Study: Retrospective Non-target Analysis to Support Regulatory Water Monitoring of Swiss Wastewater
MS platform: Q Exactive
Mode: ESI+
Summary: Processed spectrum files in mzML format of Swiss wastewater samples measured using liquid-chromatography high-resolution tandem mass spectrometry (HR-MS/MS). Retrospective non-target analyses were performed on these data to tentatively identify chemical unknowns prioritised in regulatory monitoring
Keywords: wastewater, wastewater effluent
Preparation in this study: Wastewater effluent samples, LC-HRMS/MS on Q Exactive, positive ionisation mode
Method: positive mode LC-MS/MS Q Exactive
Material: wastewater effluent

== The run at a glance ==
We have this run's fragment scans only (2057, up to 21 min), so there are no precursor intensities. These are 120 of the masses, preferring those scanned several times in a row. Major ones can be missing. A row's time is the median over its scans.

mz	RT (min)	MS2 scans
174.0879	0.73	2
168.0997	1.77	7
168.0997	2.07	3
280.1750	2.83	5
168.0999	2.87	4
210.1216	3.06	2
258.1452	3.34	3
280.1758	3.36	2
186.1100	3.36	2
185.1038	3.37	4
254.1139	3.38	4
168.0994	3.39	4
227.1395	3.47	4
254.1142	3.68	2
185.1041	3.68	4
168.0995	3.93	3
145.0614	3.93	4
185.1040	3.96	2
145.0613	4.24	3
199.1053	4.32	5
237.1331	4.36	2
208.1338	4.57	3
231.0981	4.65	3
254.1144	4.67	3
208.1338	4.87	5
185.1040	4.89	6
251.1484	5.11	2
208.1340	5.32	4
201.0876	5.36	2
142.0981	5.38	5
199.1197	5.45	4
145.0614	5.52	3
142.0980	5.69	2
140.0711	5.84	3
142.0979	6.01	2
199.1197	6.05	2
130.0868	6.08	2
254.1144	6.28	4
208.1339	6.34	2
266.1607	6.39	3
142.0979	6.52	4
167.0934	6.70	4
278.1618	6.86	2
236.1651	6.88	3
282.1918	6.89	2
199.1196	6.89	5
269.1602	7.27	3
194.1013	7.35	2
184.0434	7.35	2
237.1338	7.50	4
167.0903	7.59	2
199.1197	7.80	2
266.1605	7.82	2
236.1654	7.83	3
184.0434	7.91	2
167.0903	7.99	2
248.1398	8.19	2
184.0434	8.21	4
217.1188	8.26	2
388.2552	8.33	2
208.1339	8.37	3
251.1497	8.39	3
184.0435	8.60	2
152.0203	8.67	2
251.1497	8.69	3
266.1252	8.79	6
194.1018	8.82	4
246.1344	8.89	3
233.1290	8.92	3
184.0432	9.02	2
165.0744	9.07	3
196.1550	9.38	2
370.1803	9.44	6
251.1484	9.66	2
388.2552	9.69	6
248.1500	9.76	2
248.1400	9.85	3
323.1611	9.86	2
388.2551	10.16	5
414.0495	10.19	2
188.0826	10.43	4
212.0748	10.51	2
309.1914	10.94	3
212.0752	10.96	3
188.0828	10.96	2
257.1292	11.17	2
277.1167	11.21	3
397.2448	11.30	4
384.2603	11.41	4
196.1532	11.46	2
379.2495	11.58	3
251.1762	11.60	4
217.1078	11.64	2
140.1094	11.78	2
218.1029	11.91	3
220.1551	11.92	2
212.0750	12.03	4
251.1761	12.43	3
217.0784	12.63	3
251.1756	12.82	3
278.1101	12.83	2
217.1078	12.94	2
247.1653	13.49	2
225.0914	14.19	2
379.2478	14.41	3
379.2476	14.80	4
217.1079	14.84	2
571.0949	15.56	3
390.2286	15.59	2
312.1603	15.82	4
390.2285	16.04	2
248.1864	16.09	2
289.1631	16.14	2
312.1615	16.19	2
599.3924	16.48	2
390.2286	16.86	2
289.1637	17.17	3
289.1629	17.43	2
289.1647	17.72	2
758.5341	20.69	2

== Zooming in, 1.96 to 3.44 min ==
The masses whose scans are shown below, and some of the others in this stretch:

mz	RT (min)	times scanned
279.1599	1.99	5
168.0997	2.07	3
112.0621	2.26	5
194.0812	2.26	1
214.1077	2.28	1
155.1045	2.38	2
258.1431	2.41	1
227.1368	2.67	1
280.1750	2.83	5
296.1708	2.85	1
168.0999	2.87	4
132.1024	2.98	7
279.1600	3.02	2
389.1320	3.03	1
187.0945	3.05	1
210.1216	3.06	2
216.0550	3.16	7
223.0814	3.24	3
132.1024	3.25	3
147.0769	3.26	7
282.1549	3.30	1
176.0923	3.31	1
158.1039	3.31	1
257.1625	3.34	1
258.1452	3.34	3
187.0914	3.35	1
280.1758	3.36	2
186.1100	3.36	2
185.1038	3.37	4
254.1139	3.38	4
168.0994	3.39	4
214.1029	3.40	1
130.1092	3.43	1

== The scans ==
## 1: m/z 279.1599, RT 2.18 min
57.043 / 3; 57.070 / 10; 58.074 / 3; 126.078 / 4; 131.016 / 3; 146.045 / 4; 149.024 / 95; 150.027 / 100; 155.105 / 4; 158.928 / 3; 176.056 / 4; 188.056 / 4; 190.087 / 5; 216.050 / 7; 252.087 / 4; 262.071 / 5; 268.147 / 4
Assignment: Composition C16H23O4+; not identified further. Some main peaks are unassigned, so the spectrum may be mixed.

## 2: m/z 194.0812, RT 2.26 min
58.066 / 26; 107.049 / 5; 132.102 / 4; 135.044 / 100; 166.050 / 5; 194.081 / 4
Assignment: Tentative formulas, best first: C10H12NO3+ 0.46. By mass alone: 58.066 C3H8N+.

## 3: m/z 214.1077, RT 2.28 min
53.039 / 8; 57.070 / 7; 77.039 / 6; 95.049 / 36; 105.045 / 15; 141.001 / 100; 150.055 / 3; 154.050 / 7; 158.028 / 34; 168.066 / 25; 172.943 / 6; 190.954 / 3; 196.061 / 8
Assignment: Precursor loses C2H6O to 168.066. By mass alone: 168.066 C8H10NO3+, 154.050 C7H8NO3+, 105.045 C6H5N2+, 95.049 C6H7O+, 77.039 C6H5+, 57.070 C4H9+, 53.039 C4H5+.

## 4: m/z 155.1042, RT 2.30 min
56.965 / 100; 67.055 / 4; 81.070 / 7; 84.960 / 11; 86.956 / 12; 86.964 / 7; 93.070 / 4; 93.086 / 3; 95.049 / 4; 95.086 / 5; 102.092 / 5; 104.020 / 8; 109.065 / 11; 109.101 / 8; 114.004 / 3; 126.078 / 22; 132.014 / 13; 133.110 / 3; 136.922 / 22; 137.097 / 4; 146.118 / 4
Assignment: By mass alone: 109.065 C7H9O+, 81.070 C6H9+.

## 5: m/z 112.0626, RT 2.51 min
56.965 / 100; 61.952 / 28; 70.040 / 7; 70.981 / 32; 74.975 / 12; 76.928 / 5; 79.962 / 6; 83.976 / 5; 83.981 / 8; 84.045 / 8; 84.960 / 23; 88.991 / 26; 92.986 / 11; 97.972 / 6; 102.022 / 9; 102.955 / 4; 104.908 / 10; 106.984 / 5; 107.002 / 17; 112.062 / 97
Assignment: By mass alone: 84.045 C4H6NO+, 70.040 C2H4N3+.

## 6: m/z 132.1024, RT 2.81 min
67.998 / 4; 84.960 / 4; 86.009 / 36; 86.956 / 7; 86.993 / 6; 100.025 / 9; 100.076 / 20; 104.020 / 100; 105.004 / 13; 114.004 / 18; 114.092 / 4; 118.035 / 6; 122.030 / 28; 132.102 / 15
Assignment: C6H14NO2+; most likely C6H13NO2 as [M+H]+. No structure assigned. Some main peaks are unassigned, so the spectrum may be mixed.

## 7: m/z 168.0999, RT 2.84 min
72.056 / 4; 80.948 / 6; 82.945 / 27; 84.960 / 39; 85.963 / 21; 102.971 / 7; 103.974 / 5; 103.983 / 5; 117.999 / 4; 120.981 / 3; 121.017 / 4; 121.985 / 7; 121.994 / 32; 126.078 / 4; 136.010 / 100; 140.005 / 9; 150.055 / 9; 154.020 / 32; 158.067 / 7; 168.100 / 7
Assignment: Tentative composition C5H10N7+. This spectrum alone may not be enough to confirm it. Some main peaks are unassigned, so the spectrum may be mixed.

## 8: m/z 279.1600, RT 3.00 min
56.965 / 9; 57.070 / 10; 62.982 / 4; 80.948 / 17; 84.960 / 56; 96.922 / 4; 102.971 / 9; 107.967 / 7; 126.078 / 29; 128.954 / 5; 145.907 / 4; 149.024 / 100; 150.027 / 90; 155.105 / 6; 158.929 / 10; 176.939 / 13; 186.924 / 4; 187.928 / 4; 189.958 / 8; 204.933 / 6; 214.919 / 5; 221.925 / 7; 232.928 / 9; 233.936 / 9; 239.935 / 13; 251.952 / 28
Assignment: C16H23O4+; most likely C16H22O4 as [M+H]+. No structure assigned. Some main peaks are unassigned, so the spectrum may be mixed.

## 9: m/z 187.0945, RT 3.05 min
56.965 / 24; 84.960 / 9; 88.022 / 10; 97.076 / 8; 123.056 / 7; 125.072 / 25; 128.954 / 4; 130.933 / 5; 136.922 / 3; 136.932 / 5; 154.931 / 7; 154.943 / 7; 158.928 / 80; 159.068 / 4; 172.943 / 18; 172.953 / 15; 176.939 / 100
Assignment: By mass alone: 125.072 C6H9N2O+, 97.076 C5H9N2+.

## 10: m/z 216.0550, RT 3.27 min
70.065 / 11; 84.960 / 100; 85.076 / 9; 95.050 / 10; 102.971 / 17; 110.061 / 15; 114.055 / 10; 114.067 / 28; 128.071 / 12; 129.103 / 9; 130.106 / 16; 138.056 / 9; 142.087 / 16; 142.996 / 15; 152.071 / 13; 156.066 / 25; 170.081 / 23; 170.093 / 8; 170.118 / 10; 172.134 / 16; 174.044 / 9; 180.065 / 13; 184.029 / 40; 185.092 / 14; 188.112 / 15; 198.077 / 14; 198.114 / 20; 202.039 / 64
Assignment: Precursor loses CH4O to 184.029. By mass alone: 156.066 C7H10NO3+, 152.071 C8H10NO2+, 138.056 C7H8NO2+, 128.071 C6H10NO2+, 114.067 C4H8N3O+, 114.055 C5H8NO2+, 110.061 C6H8NO+, 95.050 C6H7O+, 85.076 C4H9N2+, 70.065 C4H8N+.

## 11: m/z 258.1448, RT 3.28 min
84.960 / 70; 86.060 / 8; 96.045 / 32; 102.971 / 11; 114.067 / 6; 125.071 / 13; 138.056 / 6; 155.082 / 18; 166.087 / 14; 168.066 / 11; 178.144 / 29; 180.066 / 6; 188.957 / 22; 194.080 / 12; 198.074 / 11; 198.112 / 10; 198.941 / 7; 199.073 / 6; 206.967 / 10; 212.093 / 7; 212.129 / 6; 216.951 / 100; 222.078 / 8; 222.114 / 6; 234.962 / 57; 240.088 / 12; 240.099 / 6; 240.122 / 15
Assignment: Likely inorganic or metal-containing ion. This scan alone may not settle the call.

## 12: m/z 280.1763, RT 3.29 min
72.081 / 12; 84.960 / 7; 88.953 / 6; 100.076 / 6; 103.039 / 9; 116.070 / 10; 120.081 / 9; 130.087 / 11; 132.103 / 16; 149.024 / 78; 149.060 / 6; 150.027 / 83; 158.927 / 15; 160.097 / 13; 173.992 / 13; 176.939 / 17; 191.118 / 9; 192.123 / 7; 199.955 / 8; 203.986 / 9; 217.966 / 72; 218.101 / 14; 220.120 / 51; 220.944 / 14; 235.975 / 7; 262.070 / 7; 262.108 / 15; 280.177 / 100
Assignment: By mass alone: 132.103 C6H14NO2+, 130.087 C6H12NO2+, 100.076 C5H10NO+, 72.081 C4H10N+.

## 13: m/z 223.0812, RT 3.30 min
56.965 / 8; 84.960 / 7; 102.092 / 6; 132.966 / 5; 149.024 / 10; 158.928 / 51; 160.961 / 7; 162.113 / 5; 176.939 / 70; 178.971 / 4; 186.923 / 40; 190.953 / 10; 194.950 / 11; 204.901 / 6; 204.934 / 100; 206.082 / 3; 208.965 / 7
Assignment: Likely inorganic or metal-containing ion.

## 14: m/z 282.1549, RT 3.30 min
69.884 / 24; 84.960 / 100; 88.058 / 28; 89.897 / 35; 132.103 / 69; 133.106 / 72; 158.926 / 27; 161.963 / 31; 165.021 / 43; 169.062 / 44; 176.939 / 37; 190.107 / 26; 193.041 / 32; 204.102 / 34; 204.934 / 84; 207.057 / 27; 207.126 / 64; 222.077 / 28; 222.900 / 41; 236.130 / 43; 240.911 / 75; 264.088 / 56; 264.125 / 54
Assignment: By mass alone: 132.103 C6H14NO2+.

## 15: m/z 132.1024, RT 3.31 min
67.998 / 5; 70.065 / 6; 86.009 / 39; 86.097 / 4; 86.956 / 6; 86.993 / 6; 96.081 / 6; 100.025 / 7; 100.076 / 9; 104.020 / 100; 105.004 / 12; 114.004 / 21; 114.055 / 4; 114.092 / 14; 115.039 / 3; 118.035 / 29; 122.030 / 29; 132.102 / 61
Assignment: C6H14NO2+; most likely C6H13NO2 as [M+H]+. No structure assigned. Some main peaks are unassigned, so the spectrum may be mixed.

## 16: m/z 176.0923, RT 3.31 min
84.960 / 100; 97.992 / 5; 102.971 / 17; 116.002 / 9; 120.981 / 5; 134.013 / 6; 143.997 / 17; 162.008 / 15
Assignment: Composition C7H14NO4+; not identified further. This scan alone may not settle the call. Some main peaks are unassigned, so the spectrum may be mixed.

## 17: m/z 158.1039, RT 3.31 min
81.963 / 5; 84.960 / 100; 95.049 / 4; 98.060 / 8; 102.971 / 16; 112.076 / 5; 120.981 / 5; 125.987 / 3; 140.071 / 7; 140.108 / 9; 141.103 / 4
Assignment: By mass alone: 112.076 C6H10NO+, 98.060 C5H8NO+.

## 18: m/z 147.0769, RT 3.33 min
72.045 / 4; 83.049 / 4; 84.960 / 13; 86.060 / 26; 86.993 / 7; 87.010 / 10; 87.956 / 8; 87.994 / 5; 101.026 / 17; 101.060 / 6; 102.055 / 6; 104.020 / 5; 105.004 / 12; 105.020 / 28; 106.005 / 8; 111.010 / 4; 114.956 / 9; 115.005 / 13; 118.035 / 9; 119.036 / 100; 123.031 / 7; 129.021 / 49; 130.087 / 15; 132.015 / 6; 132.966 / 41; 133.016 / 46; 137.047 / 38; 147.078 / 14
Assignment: Composition C5H11N2O3+; not identified further. This scan alone may not settle the call. Some main peaks are unassigned, so the spectrum may be mixed.

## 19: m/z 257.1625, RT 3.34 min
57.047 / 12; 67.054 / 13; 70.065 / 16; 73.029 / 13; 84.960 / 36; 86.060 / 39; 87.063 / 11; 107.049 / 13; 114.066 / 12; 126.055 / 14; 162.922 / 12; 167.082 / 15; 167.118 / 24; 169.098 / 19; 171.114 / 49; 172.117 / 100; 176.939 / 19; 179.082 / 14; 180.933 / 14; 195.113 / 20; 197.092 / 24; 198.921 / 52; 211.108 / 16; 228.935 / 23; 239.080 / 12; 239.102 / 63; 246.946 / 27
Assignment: By mass alone: 171.114 C8H15N2O2+, 169.098 C8H13N2O2+, 167.118 C9H15N2O+, 167.082 C8H11N2O2+, 126.055 C6H8NO2+, 114.066 C4H8N3O+, 107.049 C7H7O+, 86.060 C4H8NO+, 70.065 C4H8N+, 67.054 C5H7+. Commonly read as 70.065 (proline immonium), though other structures fit.

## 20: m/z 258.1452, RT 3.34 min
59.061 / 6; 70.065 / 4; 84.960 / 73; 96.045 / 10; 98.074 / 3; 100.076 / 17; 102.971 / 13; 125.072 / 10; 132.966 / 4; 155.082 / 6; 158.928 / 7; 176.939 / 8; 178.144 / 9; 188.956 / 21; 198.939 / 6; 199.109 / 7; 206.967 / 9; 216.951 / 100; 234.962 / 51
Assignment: Likely inorganic or metal-containing ion.

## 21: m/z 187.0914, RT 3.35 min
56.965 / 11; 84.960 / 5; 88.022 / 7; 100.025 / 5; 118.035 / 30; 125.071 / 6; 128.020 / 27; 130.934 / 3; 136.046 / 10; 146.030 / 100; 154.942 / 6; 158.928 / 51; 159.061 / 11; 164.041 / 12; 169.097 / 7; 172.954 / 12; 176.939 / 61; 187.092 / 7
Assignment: By mass alone: 125.071 C6H9N2O+.

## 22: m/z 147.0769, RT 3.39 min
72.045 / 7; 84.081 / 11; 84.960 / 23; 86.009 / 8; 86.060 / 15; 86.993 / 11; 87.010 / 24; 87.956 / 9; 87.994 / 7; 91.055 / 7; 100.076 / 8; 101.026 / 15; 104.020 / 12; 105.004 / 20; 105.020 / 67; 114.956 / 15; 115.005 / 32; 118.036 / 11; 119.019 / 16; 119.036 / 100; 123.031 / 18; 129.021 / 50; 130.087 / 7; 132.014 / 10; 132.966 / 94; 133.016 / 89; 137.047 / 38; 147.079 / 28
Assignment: Composition C5H11N2O3+; not identified further. This scan alone may not settle the call. Some main peaks are unassigned, so the spectrum may be mixed.

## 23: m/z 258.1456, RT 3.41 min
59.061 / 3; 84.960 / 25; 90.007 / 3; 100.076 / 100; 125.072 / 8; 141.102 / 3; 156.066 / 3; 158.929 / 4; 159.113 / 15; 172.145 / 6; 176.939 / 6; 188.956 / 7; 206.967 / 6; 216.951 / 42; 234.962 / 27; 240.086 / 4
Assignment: Likely inorganic or metal-containing ion. This scan alone may not settle the call.

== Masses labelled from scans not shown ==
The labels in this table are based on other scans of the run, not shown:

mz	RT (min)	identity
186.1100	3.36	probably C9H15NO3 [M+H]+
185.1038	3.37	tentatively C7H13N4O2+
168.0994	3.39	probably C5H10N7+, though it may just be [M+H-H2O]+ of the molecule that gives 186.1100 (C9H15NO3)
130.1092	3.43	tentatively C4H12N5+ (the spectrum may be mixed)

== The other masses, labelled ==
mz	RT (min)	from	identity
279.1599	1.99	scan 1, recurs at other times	probably C16H23O4+ (the spectrum may be mixed) (perhaps background, or a peak's tail)
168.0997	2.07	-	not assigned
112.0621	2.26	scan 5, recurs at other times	not assigned (perhaps background, or a peak's tail)
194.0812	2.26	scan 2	not assigned
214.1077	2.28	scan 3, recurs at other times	not assigned (perhaps background, or a peak's tail)
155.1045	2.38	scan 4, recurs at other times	not assigned (perhaps background, or a peak's tail)
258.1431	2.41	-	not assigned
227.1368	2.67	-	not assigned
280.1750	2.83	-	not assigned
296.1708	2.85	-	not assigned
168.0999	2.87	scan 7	tentatively C5H10N7+ (the spectrum may be mixed)
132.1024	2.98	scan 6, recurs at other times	probably C6H13NO2 [M+H]+ (the spectrum may be mixed) (perhaps background, or a peak's tail)
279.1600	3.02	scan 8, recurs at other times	probably C16H22O4 [M+H]+ (the spectrum may be mixed) (perhaps background, or a peak's tail)
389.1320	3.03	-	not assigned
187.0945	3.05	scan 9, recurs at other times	not assigned (perhaps background, or a peak's tail)
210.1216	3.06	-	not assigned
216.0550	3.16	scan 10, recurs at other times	not assigned (perhaps background, or a peak's tail)
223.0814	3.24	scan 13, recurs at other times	probably an inorganic or metal-containing ion (perhaps background, or a peak's tail)
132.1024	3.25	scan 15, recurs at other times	probably C6H13NO2 [M+H]+ (the spectrum may be mixed) (perhaps background, or a peak's tail)
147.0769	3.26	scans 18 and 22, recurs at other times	probably C5H11N2O3+ (the spectrum may be mixed) (perhaps background, or a peak's tail)
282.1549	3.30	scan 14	not assigned
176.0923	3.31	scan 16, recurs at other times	probably C7H14NO4+ (the spectrum may be mixed) (perhaps background, or a peak's tail)
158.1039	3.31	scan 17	not assigned
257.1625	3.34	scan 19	not assigned
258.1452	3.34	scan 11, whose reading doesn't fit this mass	not assigned
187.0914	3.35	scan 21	not assigned
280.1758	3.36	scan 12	not assigned
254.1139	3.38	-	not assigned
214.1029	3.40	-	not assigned